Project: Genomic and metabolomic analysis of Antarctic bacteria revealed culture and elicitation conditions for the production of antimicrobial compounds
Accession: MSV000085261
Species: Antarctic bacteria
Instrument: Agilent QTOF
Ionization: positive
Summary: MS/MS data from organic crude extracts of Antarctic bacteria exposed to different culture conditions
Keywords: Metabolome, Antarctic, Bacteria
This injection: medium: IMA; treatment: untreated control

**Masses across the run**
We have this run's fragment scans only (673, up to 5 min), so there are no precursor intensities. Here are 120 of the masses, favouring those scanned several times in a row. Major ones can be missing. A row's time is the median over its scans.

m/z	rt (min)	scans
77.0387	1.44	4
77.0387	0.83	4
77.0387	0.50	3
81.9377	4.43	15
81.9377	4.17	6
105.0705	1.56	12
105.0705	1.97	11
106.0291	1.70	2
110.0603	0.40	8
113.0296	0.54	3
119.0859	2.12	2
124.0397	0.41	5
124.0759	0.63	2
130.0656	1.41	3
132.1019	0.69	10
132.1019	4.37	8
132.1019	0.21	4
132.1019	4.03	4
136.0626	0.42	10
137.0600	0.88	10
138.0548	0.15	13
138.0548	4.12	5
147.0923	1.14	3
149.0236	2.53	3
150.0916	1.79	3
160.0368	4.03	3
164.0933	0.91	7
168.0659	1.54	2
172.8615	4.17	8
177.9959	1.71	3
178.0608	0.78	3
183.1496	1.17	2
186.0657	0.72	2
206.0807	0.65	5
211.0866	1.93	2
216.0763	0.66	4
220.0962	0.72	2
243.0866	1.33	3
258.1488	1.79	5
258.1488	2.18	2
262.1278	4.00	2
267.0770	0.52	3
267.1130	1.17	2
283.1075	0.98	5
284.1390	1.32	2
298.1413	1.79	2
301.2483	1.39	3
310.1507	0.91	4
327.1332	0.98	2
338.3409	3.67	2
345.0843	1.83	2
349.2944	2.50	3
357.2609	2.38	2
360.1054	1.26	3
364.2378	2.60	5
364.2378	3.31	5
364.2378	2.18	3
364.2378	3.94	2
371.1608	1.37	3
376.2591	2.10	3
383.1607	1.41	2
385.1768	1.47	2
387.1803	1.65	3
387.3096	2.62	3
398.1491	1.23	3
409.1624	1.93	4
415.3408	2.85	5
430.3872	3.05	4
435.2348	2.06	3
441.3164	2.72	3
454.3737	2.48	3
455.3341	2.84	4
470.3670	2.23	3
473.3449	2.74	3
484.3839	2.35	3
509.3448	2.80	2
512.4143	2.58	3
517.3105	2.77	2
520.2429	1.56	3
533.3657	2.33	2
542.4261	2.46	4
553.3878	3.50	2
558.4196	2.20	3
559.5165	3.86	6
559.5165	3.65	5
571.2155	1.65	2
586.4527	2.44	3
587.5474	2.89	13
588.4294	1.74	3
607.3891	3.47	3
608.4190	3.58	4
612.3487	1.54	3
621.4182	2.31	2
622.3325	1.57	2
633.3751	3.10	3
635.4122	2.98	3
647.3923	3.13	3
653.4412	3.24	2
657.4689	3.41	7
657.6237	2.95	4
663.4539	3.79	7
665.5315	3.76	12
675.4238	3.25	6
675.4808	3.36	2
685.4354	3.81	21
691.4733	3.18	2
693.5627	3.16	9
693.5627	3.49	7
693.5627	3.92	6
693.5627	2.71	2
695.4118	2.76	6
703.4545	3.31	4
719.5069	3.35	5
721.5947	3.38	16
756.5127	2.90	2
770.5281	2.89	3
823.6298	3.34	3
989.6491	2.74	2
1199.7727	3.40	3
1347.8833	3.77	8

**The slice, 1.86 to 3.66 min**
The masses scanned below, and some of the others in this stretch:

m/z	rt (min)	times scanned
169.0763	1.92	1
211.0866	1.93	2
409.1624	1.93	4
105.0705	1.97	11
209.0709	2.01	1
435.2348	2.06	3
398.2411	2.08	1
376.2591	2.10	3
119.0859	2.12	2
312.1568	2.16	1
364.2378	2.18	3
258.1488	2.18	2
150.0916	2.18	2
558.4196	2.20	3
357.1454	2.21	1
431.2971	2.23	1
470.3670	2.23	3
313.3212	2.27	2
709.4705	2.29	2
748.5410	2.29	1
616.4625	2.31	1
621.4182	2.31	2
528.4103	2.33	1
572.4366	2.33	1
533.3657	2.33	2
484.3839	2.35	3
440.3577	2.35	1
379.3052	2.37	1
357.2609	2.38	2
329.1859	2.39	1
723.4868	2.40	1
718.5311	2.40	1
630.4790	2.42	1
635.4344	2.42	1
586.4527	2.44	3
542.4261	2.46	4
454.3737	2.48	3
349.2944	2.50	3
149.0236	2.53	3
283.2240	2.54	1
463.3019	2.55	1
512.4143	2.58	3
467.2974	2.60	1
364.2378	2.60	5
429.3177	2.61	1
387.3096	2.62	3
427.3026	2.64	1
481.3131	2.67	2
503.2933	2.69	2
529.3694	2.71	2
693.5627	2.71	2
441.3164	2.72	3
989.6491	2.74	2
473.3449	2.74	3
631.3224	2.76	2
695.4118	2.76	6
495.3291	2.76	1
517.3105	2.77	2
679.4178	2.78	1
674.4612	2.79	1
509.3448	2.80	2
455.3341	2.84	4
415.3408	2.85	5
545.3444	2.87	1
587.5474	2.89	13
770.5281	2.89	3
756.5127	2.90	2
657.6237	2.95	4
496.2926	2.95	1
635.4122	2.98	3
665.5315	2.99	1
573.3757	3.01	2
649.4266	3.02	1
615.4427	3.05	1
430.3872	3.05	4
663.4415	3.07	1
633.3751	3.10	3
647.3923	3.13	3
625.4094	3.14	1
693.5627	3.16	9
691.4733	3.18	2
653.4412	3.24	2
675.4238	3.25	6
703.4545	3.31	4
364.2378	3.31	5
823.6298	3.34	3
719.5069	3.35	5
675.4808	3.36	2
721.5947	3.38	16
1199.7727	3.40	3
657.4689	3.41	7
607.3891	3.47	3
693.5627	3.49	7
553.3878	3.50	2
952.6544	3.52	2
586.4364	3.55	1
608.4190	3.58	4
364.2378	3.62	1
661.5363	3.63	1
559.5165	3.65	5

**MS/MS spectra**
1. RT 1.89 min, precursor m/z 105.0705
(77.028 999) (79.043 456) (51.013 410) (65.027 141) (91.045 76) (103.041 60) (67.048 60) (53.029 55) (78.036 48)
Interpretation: Best ion formula, uncertain: C8H9+. A better scan would help confirm this. Much of the strong signal is not assigned to this ion.

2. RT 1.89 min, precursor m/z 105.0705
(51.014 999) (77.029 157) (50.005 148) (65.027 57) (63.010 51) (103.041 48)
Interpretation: Best ion formula, uncertain: C8H9+. A better scan would help confirm this. Much of the strong signal is not assigned to this ion.

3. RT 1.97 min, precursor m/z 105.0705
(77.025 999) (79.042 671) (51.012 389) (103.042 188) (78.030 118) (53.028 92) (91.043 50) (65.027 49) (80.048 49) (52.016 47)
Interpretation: Best ion formula, uncertain: C8H9+. A better scan would help confirm this. Much of the strong signal is not assigned to this ion.

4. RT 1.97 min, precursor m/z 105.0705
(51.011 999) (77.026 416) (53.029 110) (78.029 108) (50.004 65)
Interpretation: Best ion formula, uncertain: C8H9+. A better scan would help confirm this. Much of the strong signal is not assigned to this ion.

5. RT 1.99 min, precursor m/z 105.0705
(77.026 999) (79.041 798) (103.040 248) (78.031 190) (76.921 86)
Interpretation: The ion is C8H9+. A better scan would help confirm this.

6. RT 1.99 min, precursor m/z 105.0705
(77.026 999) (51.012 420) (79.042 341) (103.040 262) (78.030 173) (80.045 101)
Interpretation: The ion is C8H9+. A better scan would help confirm this. Much of the strong signal is not assigned to this ion.

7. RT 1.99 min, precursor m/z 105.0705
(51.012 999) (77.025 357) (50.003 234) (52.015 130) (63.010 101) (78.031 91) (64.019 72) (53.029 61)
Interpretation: Best ion formula, uncertain: C8H9+. Much of the strong signal is not assigned to this ion.

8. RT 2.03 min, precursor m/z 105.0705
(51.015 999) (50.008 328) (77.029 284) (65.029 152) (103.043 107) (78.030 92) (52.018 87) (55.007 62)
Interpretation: Best ion formula, uncertain: C8H9+. A better scan would help confirm this. Much of the strong signal is not assigned to this ion.

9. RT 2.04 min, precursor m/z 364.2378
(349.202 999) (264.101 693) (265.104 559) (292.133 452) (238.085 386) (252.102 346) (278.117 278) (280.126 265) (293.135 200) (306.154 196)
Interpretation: Best ion formula, uncertain: C23H30N3O+. A better scan would help confirm this. Much of the strong signal is not assigned to this ion.

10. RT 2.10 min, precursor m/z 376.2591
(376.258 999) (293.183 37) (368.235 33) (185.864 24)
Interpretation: The ion is C21H34N3O3+. A better scan would help confirm this.

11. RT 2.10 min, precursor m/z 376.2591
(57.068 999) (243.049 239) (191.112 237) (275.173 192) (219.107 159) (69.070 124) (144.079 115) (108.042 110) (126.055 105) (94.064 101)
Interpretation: Tentatively CC(C)(C)C(=O)Nc1cc(NC(=O)C(C)(C)C)cc(NC(=O)C(C)(C)C)c1 (C21H33N3O3, [M+H]+). A better scan would help confirm this.
Peak assignments:
  57.068 = C4H9+
  69.070 = C5H9+
  94.064 = C6H8N+
  108.042 = C6H6NO+
  126.055 = C6H8NO2+
  144.079 = C10H10N+
  275.173 = C16H23N2O2+
Candidates for C21H33N3O3 [M+H]+, with the chance of each:
  0.60 CC(C)(C)C(=O)Nc1cc(NC(=O)C(C)(C)C)cc(NC(=O)C(C)(C)C)c1
  0.40 none of these

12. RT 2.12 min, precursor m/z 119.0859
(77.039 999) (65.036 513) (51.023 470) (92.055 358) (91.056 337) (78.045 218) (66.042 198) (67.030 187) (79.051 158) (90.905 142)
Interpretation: The ion is C9H11+. A better scan would help confirm this.

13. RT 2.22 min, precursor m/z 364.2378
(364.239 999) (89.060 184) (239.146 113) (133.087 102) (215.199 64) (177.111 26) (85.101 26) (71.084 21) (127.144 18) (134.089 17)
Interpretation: Best ion formula, uncertain: C23H30N3O+. A better scan would help confirm this.
Peak assignments:
  71.084 = C5H11+
  85.101 = C6H13+
  364.239 = C23H30N3O+ (precursor)
Candidates for C23H29N3O [M+H]+, with the chance of each:
  0.15 COC1=CC2=NC1=Cc1ccc([nH]1)CCCCCCCCCc1ccc2[nH]1
  0.85 none of these

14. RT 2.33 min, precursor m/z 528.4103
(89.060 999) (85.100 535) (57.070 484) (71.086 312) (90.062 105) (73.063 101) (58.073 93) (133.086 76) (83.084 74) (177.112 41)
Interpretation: Tentatively CCCCCCCCCCOCCOCCOCCOCCOCCOCCOCCOCCO or a related isomer (C26H54O9, [M+NH4]+).
Peak assignments:
  57.070 = C4H9+
  71.086 = C5H11+
  73.063 = C4H9O+
  83.084 = C6H11+
  85.100 = C6H13+
  89.060 = C4H9O2+
  133.086 = C6H13O3+
  177.112 = C8H17O4+

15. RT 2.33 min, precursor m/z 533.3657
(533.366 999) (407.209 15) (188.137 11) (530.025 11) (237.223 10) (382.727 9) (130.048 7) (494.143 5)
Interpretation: Comes out with scan 14, and the two masses fit one molecule, C26H54O9, as [M+NH4]+ there and [M+Na]+ here. So this ion is probably C26H54NaO9+.

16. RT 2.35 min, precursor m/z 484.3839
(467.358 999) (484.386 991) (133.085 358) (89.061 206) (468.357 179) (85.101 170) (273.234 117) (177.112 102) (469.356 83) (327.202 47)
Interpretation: Ion C24H54NO8+, likely [M+NH4]+ of C24H50O8; structure open. Class: Organooxygen compounds.
Peak assignments:
  85.101 = C6H13+
  133.085 = C6H13O3+
  177.112 = C8H17O4+
  327.202 = C14H31O8+
  467.358 = C24H51O8+ loss of NH3
  484.386 = C24H54NO8+ (precursor)
Candidates for C24H50O8 [M+NH4]+, with the chance of each:
  0.48 CCCCCCCCCCOCCOCCOCCOCCOCCOCCOCCO
  0.04 CCCCCC(CCC)COCCOCCOCCOCCOCCOCCOCCO
  0.03 CC(C)CCCCCCCOCCOCCOCCOCCOCCOCCOCCO
  0.45 none of these

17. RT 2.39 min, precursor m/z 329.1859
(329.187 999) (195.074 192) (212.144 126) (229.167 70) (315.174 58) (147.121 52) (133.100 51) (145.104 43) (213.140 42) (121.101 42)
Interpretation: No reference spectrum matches. Candidate ion formulas, none certain: C19H25N2O3+, score 0.41. Low-mass fragments fit 121.101 C9H13+.

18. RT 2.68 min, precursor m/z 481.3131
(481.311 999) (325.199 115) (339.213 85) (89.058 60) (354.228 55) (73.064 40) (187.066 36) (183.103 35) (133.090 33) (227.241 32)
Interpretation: Ion C25H46NaO7+, likely [M+Na]+ of C25H46O7; structure open. A better scan would help confirm this.
Peak assignments:
  73.064 = C4H9O+
  481.311 = C25H46NaO7+ (precursor)
Candidates for C25H46O7 [M+Na]+, with the chance of each:
  0.13 CCCCCCCCCCCCCCCC(CC(=O)OC(CO)COC(C)=O)OC(C)=O
  0.87 none of these

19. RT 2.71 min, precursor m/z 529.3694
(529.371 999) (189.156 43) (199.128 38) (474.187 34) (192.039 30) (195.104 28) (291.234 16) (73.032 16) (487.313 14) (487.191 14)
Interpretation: Best ion formula, uncertain: C29H53O8+. Another ion of the same compound would help confirm this.

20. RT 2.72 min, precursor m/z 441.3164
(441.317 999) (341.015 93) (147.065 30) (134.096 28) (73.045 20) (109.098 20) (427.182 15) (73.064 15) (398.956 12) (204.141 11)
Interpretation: Reads as siloxane background ion. A better scan would help confirm this.

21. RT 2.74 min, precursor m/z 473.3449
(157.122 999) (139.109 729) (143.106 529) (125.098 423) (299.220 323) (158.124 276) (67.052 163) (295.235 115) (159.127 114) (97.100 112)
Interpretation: Best ion formula, uncertain: C26H49O7+.
Peak assignments:
  97.100 = C7H13+
  143.106 = C8H15O2+
  157.122 = C9H17O2+
  299.220 = C17H31O4+
Candidates for C26H48O7 [M+H]+, with the chance of each:
  0.06 COC1OC(C)C(OC2OC(C)C(OC3OC(C)C(OC)C(C)C3C)C(C)C2C)C(C)C1C
  0.04 COC(C)(C)CCOC(C)(C)C(=O)C(C)(C)CCOC(C)(C)C(=O)C(C)OC(C)(C)C(C)=O
  0.90 none of these

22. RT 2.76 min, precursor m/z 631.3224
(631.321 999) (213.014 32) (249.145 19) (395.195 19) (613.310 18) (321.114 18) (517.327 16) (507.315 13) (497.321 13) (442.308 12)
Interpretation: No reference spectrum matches. Candidate ion formulas, none certain: C37H45F2N4OS+, score 0.69; C30H51N2O10S+, score 0.29. Top candidate: [M+H]+ of C37H44F2N4OS. Neutral losses: H2O to 613.310.

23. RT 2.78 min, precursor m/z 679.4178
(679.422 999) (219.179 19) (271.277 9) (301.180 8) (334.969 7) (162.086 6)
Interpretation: The ion is C39H60NaO8+. Another ion of the same compound would help confirm this.

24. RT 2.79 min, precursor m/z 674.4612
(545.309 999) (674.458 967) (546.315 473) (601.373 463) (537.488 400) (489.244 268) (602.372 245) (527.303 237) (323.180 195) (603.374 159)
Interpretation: Best ion formula, uncertain: C39H64NO8+. Class: Benzene and substituted derivatives. A better scan would help confirm this.
Peak assignments:
  323.180 = C25H23+
  489.244 = C27H37O8+
  545.309 = C31H45O8+
  601.373 = C35H53O8+ loss of C4H11N
  602.372 = C34H52NO8+ loss of C5H12
  674.458 = C39H64NO8+ (precursor)

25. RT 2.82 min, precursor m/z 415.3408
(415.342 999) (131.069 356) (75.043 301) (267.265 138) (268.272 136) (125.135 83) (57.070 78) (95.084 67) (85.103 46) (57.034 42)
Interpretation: Ion C24H47O5+, likely [M+H]+ of C24H46O5; structure open.
Peak assignments:
  57.034 = C3H5O+
  57.070 = C4H9+
  75.043 = C3H7O2+
  95.084 = C7H11+
  131.069 = C6H11O3+
  267.265 = C18H35O+
  415.342 = C24H47O5+ (precursor)

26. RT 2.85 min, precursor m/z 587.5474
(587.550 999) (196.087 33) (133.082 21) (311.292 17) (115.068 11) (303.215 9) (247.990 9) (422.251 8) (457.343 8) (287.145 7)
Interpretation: Best ion formula, uncertain: C36H72N2NaO2+. Another ion of the same compound would help confirm this.

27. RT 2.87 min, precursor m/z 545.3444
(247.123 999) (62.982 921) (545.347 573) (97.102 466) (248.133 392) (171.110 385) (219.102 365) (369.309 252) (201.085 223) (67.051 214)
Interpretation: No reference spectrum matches. No confident formula. Neutral losses: C6H8O6 to 369.309. Low-mass fragments fit 97.102 C7H13+.

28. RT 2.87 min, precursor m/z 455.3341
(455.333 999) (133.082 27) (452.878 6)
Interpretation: Best ion formula, uncertain: C24H48NaO6+. A better scan would help confirm this.

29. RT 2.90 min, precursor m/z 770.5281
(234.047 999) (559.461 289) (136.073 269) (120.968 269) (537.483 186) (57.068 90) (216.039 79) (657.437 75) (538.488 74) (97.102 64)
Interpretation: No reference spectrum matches. No confident formula. Low-mass fragments fit 97.102 C7H13+.

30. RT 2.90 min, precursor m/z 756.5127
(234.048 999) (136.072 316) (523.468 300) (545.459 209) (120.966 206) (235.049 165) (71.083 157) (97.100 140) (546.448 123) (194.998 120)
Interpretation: Best ion formula, uncertain: C41H75NO9P+. A better scan would help confirm this.
Peak assignments:
  97.100 = C7H13+
  523.468 = C33H63O4+
  545.459 = C35H61O4+
  546.448 = C34H60NO4+

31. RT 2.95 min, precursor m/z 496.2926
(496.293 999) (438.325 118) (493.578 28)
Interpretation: Best ion formula, uncertain: C28H44NNaO3P+. Another ion of the same compound would help confirm this.

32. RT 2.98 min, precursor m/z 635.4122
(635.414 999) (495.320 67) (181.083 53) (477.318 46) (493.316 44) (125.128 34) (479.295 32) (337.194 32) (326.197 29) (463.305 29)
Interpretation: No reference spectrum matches. No confident formula.

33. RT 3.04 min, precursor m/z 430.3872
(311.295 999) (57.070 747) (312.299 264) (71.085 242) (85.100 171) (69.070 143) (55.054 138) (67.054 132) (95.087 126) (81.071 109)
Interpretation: Best ion formula, uncertain: C25H52NO4+.
Peak assignments:
  55.054 = C4H7+
  57.070 = C4H9+
  67.054 = C5H7+
  69.070 = C5H9+
  71.085 = C5H11+
  81.071 = C6H9+
  85.100 = C6H13+
  95.087 = C7H11+
  311.295 = C20H39O2+

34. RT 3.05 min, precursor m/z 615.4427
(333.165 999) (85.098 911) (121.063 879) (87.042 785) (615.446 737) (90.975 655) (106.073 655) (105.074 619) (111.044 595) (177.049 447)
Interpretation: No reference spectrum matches. No confident formula.

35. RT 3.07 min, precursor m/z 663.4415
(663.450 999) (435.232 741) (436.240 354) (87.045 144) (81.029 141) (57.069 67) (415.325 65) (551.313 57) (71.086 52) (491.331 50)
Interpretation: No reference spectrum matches. No confident formula. Low-mass fragments fit 87.045 C4H7O2+, 71.086 C5H11+, 57.069 C4H9+.

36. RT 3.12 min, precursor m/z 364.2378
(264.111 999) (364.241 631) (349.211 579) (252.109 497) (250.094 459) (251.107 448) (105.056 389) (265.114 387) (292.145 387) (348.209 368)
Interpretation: Ion C23H30N3O+, likely [M+H]+ of C23H29N3O; structure open.
Peak assignments:
  250.094 = C15H12N3O+
  264.111 = C16H14N3O+
  292.145 = C18H18N3O+ loss of C5H12
  348.209 = C22H26N3O+ loss of CH4
  364.241 = C23H30N3O+ (precursor)

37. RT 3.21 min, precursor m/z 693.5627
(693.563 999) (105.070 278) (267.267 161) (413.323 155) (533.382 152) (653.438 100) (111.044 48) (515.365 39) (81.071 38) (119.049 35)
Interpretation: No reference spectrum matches. No confident formula. Low-mass fragments fit 105.070 C8H9+, 81.071 C6H9+.

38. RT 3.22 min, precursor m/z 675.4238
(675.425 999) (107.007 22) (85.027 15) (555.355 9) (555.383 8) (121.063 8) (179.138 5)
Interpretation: Best ion formula, uncertain: C40H60NaO7+. A better scan would help confirm this.
Peak assignments:
  179.138 = C10H20NaO+
  675.425 = C40H60NaO7+ (precursor)

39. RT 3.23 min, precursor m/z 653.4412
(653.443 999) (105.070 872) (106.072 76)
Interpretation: Best ion formula, uncertain: C40H61O7+. Another ion of the same compound would help confirm this.
Peak assignments:
  105.070 = C8H9+
  653.443 = C40H61O7+ (precursor)

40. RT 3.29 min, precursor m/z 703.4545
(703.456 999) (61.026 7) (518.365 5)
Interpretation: Best ion formula, uncertain: C42H64NaO7+. A better scan would help confirm this.

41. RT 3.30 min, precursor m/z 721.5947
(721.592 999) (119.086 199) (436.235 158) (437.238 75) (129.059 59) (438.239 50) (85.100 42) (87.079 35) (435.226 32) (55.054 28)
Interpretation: Best ion formula, uncertain: C51H77O2+. A better scan would help confirm this.

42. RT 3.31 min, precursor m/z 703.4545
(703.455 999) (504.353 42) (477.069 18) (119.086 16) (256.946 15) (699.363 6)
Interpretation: Ion C42H64NaO7+, likely [M+Na]+ of C42H64O7; structure open. A better scan would help confirm this.
Peak assignments:
  119.086 = C9H11+
  703.455 = C42H64NaO7+ (precursor)
Candidates for C42H64O7 [M+Na]+, with the chance of each:
  0.35 CCCCCCCCCCCCCCCCCC(=O)OCC(O)C1OC(c2ccc(C)c(C)c2)OC2COC(c3ccc(C)c(C)c3)OC21
  0.65 none of these

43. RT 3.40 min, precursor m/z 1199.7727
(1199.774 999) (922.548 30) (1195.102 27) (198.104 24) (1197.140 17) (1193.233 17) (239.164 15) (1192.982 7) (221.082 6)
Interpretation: Likely Antioxidant 1010, CC(C)(C)c1cc(CCC(=O)OCC(COC(=O)CCc2cc(C(C)(C)C)c(O)c(C(C)(C)C)c2)(COC(=O)CCc2cc(C(C)(C)C)c(O)c(C(C)(C)C)c2)COC(=O)CCc2cc(C(C)(C)C)c(O)c(C(C)(C)C)c2)cc(C(C)(C)C)c1O (C73H108O12, [M+Na]+). Class: Carboxylic acids and derivatives. A better scan would help confirm this.
Peak assignments:
  221.082 = C12H13O4+
  239.164 = C14H23O3+
  1199.774 = C73H108NaO12+ (precursor)
Candidates for C73H108O12 [M+Na]+, with the chance of each:
  0.86 Antioxidant 1010, CC(C)(C)c1cc(CCC(=O)OCC(COC(=O)CCc2cc(C(C)(C)C)c(O)c(C(C)(C)C)c2)(COC(=O)CCc2cc(C(C)(C)C)c(O)c(C(C)(C)C)c2)COC(=O)CCc2cc(C(C)(C)C)c(O)c(C(C)(C)C)c2)cc(C(C)(C)C)c1O
  0.14 none of these

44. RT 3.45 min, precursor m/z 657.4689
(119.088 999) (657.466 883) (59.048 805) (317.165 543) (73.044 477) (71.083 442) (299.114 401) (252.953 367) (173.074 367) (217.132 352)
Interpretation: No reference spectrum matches. No confident formula. Low-mass fragments fit 59.048 C3H7O+.

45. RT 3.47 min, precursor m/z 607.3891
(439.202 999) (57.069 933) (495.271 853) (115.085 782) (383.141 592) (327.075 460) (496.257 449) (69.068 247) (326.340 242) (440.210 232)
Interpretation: Best ion formula, uncertain: C38H56O4P+. A better scan would help confirm this.

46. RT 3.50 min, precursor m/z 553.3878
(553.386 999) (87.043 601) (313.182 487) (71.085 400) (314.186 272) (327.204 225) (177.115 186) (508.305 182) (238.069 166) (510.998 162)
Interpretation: Tentatively vitamin e succinate, Cc1c(C)c2c(c(C)c1OC(=O)CCC(=O)O)CCC(C)(CCCC(C)CCCC(C)CCCC(C)C)O2 or a related isomer (C33H54O5, [M+Na]+). A better scan would help confirm this.
Peak assignments:
  71.085 = C5H11+
  87.043 = C4H7O2+
  313.182 = C20H25O3+
  553.386 = C33H54NaO5+ (precursor)

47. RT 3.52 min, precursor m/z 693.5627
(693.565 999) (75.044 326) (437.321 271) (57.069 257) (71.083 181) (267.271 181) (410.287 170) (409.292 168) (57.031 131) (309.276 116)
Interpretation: Best ion formula, uncertain: C40H78NaO7+. A better scan would help confirm this.

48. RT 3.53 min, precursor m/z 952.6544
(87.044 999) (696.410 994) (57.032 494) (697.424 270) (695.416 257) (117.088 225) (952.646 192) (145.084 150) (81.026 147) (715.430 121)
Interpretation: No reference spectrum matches. No confident formula. Low-mass fragments fit 87.044 C4H7O2+, 57.032 C3H5O+.

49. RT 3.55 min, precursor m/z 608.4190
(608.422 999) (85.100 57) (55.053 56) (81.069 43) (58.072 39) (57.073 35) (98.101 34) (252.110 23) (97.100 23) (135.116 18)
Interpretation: Ion C36H60NNaO3P+, likely [M+Na]+ of C36H60NO3P; structure open. Class: Benzene and substituted derivatives. Another ion of the same compound would help confirm this.
Peak assignments:
  55.053 = C4H7+
  85.100 = C6H13+
  97.100 = C7H13+
  135.116 = C10H15+
  608.422 = C36H60NNaO3P+ (precursor)

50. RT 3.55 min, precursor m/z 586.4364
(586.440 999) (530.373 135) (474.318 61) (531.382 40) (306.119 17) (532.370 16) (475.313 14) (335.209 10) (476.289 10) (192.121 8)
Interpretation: Appears at about the same time as scan 49, and the two masses fit one molecule, C36H60NO3P, as [M+Na]+ there and [M+H]+ here. That would make the ion C36H61NO3P+.
Peak assignments:
  530.373 = C32H53NO3P+ loss of C4H8
  586.440 = C36H61NO3P+ (precursor)
Candidates for C36H60NO3P [M+H]+, with the chance of each:
  0.09 CCCCN(CCCC)P(=O)(Oc1ccc(C(C)(C)C)cc1C(C)(C)C)Oc1ccc(C(C)(C)C)cc1C(C)(C)C (in silico)
  0.03 CC(C)(C)c1cc(C(C)(C)C)c(OP(N)(=O)Oc2c(C(C)(C)C)cc(C(C)(C)C)cc2C(C)(C)C)c(C(C)(C)C)c1 (in silico)
  0.88 none of these

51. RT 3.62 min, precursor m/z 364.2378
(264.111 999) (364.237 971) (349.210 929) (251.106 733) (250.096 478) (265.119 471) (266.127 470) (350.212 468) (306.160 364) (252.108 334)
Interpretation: Best ion formula, uncertain: C23H30N3O+. A better scan would help confirm this.
Peak assignments:
  250.096 = C15H12N3O+
  264.111 = C16H14N3O+
  266.127 = C16H16N3O+ loss of C7H14
  306.160 = C19H20N3O+ loss of C4H10
  364.237 = C23H30N3O+ (precursor)

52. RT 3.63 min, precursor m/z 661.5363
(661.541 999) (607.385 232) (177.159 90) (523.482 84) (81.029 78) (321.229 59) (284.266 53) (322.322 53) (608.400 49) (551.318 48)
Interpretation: Best ion formula, uncertain: C39H74NaO6+. A better scan would help confirm this.

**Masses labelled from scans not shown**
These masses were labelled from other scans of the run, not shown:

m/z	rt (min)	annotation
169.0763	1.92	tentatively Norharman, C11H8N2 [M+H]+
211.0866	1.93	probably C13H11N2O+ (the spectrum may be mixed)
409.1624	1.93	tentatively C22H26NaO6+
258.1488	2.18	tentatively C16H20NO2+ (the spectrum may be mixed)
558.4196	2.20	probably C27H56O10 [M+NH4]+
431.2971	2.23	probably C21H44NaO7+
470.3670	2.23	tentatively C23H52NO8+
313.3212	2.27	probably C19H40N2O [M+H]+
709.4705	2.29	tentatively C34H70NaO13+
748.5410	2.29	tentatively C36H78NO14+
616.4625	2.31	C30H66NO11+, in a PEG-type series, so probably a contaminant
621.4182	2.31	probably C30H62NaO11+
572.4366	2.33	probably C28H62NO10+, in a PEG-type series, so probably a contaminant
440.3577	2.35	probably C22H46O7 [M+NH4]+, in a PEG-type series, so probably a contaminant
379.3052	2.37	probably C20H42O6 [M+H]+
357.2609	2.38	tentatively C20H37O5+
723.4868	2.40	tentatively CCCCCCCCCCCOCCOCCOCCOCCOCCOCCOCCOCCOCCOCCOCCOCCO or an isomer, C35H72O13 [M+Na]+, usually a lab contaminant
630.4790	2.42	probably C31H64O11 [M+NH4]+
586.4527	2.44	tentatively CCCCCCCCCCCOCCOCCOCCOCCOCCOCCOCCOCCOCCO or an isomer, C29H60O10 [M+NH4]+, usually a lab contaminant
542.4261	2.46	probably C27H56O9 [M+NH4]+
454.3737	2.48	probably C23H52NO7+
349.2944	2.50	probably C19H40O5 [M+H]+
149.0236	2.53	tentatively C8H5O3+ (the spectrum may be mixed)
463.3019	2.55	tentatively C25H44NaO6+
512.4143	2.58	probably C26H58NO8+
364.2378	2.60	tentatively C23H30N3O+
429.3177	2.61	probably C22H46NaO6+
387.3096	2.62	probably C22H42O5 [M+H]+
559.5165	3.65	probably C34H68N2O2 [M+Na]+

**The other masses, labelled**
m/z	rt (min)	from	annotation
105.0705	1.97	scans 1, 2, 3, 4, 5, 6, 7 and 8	tentatively C8H9+ (the spectrum may be mixed)
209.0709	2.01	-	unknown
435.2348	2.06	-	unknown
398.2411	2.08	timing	probably [M+Na]+ of the molecule that gives 376.2591 (C21H33N3O3), usually a lab contaminant
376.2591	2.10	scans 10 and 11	tentatively CC(C)(C)C(=O)Nc1cc(NC(=O)C(C)(C)C)cc(NC(=O)C(C)(C)C)c1, C21H33N3O3 [M+H]+, usually a lab contaminant
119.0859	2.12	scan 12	probably C9H11+
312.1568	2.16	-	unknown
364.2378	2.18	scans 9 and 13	tentatively C23H30N3O+ (the spectrum may be mixed)
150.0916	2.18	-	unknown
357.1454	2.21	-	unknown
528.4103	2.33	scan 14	tentatively CCCCCCCCCCOCCOCCOCCOCCOCCOCCOCCOCCO or an isomer, C26H54O9 [M+NH4]+, usually a lab contaminant
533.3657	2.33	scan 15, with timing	probably [M+Na]+ of the molecule that gives 528.4103 (tentatively CCCCCCCCCCOCCOCCOCCOCCOCCOCCOCCOCCO or an isomer), usually a lab contaminant
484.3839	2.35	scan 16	probably C24H50O8 [M+NH4]+, in a PEG-type series, so probably a contaminant
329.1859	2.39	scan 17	unknown
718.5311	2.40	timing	probably [M+NH4]+ of the molecule that gives 723.4868 (C35H72O13), usually a lab contaminant
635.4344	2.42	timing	probably [M+Na]+ of the molecule that gives 630.4790 (C31H64O11)
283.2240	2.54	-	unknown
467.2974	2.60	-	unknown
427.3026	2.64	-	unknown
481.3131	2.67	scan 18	probably C25H46O7 [M+Na]+
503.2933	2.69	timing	probably [M+2Na-H]+ of the molecule that gives 481.3131 (C25H46O7)
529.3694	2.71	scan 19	tentatively C29H53O8+
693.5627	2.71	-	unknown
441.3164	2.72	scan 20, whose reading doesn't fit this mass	unknown
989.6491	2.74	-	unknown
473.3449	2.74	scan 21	tentatively C26H49O7+
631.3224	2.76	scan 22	unknown
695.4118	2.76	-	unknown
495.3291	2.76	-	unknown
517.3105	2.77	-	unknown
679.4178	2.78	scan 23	probably C39H60NaO8+
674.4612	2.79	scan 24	tentatively C39H64NO8+
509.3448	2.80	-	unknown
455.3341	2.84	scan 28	tentatively C24H48NaO6+
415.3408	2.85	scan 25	probably C24H46O5 [M+H]+
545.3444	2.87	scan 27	unknown
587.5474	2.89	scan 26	tentatively C36H72N2NaO2+
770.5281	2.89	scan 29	unknown
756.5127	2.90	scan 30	tentatively C41H75NO9P+
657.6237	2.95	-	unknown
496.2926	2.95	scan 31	tentatively C28H44NNaO3P+
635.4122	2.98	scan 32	unknown
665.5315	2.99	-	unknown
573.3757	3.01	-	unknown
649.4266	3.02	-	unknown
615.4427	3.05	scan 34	unknown
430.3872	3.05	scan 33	tentatively C25H52NO4+
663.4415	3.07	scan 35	unknown
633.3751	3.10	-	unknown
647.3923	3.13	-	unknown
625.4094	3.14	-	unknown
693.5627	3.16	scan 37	unknown
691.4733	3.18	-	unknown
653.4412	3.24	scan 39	tentatively C40H61O7+
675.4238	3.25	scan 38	tentatively C40H60NaO7+
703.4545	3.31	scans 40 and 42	probably C42H64O7 [M+Na]+
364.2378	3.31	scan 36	probably C23H29N3O [M+H]+
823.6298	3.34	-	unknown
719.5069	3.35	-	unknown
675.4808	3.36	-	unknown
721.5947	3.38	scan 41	tentatively C51H77O2+
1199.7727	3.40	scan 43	likely Antioxidant 1010, C73H108O12 [M+Na]+, usually a lab contaminant
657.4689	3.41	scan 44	unknown
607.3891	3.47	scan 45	tentatively C38H56O4P+
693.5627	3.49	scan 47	tentatively C40H78NaO7+
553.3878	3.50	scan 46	tentatively vitamin e succinate or an isomer, C33H54O5 [M+Na]+
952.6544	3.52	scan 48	unknown
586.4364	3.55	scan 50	probably C36H60NO3P [M+H]+
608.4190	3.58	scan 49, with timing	probably [M+Na]+ of the molecule that gives 586.4364 (C36H60NO3P)
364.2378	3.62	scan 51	tentatively C23H30N3O+
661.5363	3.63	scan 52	tentatively C39H74NaO6+

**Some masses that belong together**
- At 2.10 min, 2 masses probably come from one molecule, tentatively CC(C)(C)C(=O)Nc1cc(NC(=O)C(C)(C)C)cc(NC(=O)C(C)(C)C)c1 (C21H33N3O3), usually a lab contaminant: 376.2591 [M+H]+ and 398.2411 [M+Na]+.
- At 2.33 min, 2 masses probably come from one molecule, tentatively CCCCCCCCCCOCCOCCOCCOCCOCCOCCOCCOCCO or an isomer (C26H54O9), usually a lab contaminant: 528.4103 [M+NH4]+ and 533.3657 [M+Na]+.
- At 2.40 min, 2 masses probably come from one molecule, tentatively CCCCCCCCCCCOCCOCCOCCOCCOCCOCCOCCOCCOCCOCCOCCOCCO or an isomer (C35H72O13), usually a lab contaminant: 723.4868 [M+Na]+ and 718.5311 [M+NH4]+.
- At 2.42 min, 2 masses probably come from one molecule, C31H64O11: 630.4790 [M+NH4]+ and 635.4344 [M+Na]+.
- At 2.67 min, 2 masses probably come from one molecule, C25H46O7: 481.3131 [M+Na]+ and 503.2933 [M+2Na-H]+.
- At 3.55 min, 2 masses probably come from one molecule, C36H60NO3P: 586.4364 [M+H]+ and 608.4190 [M+Na]+.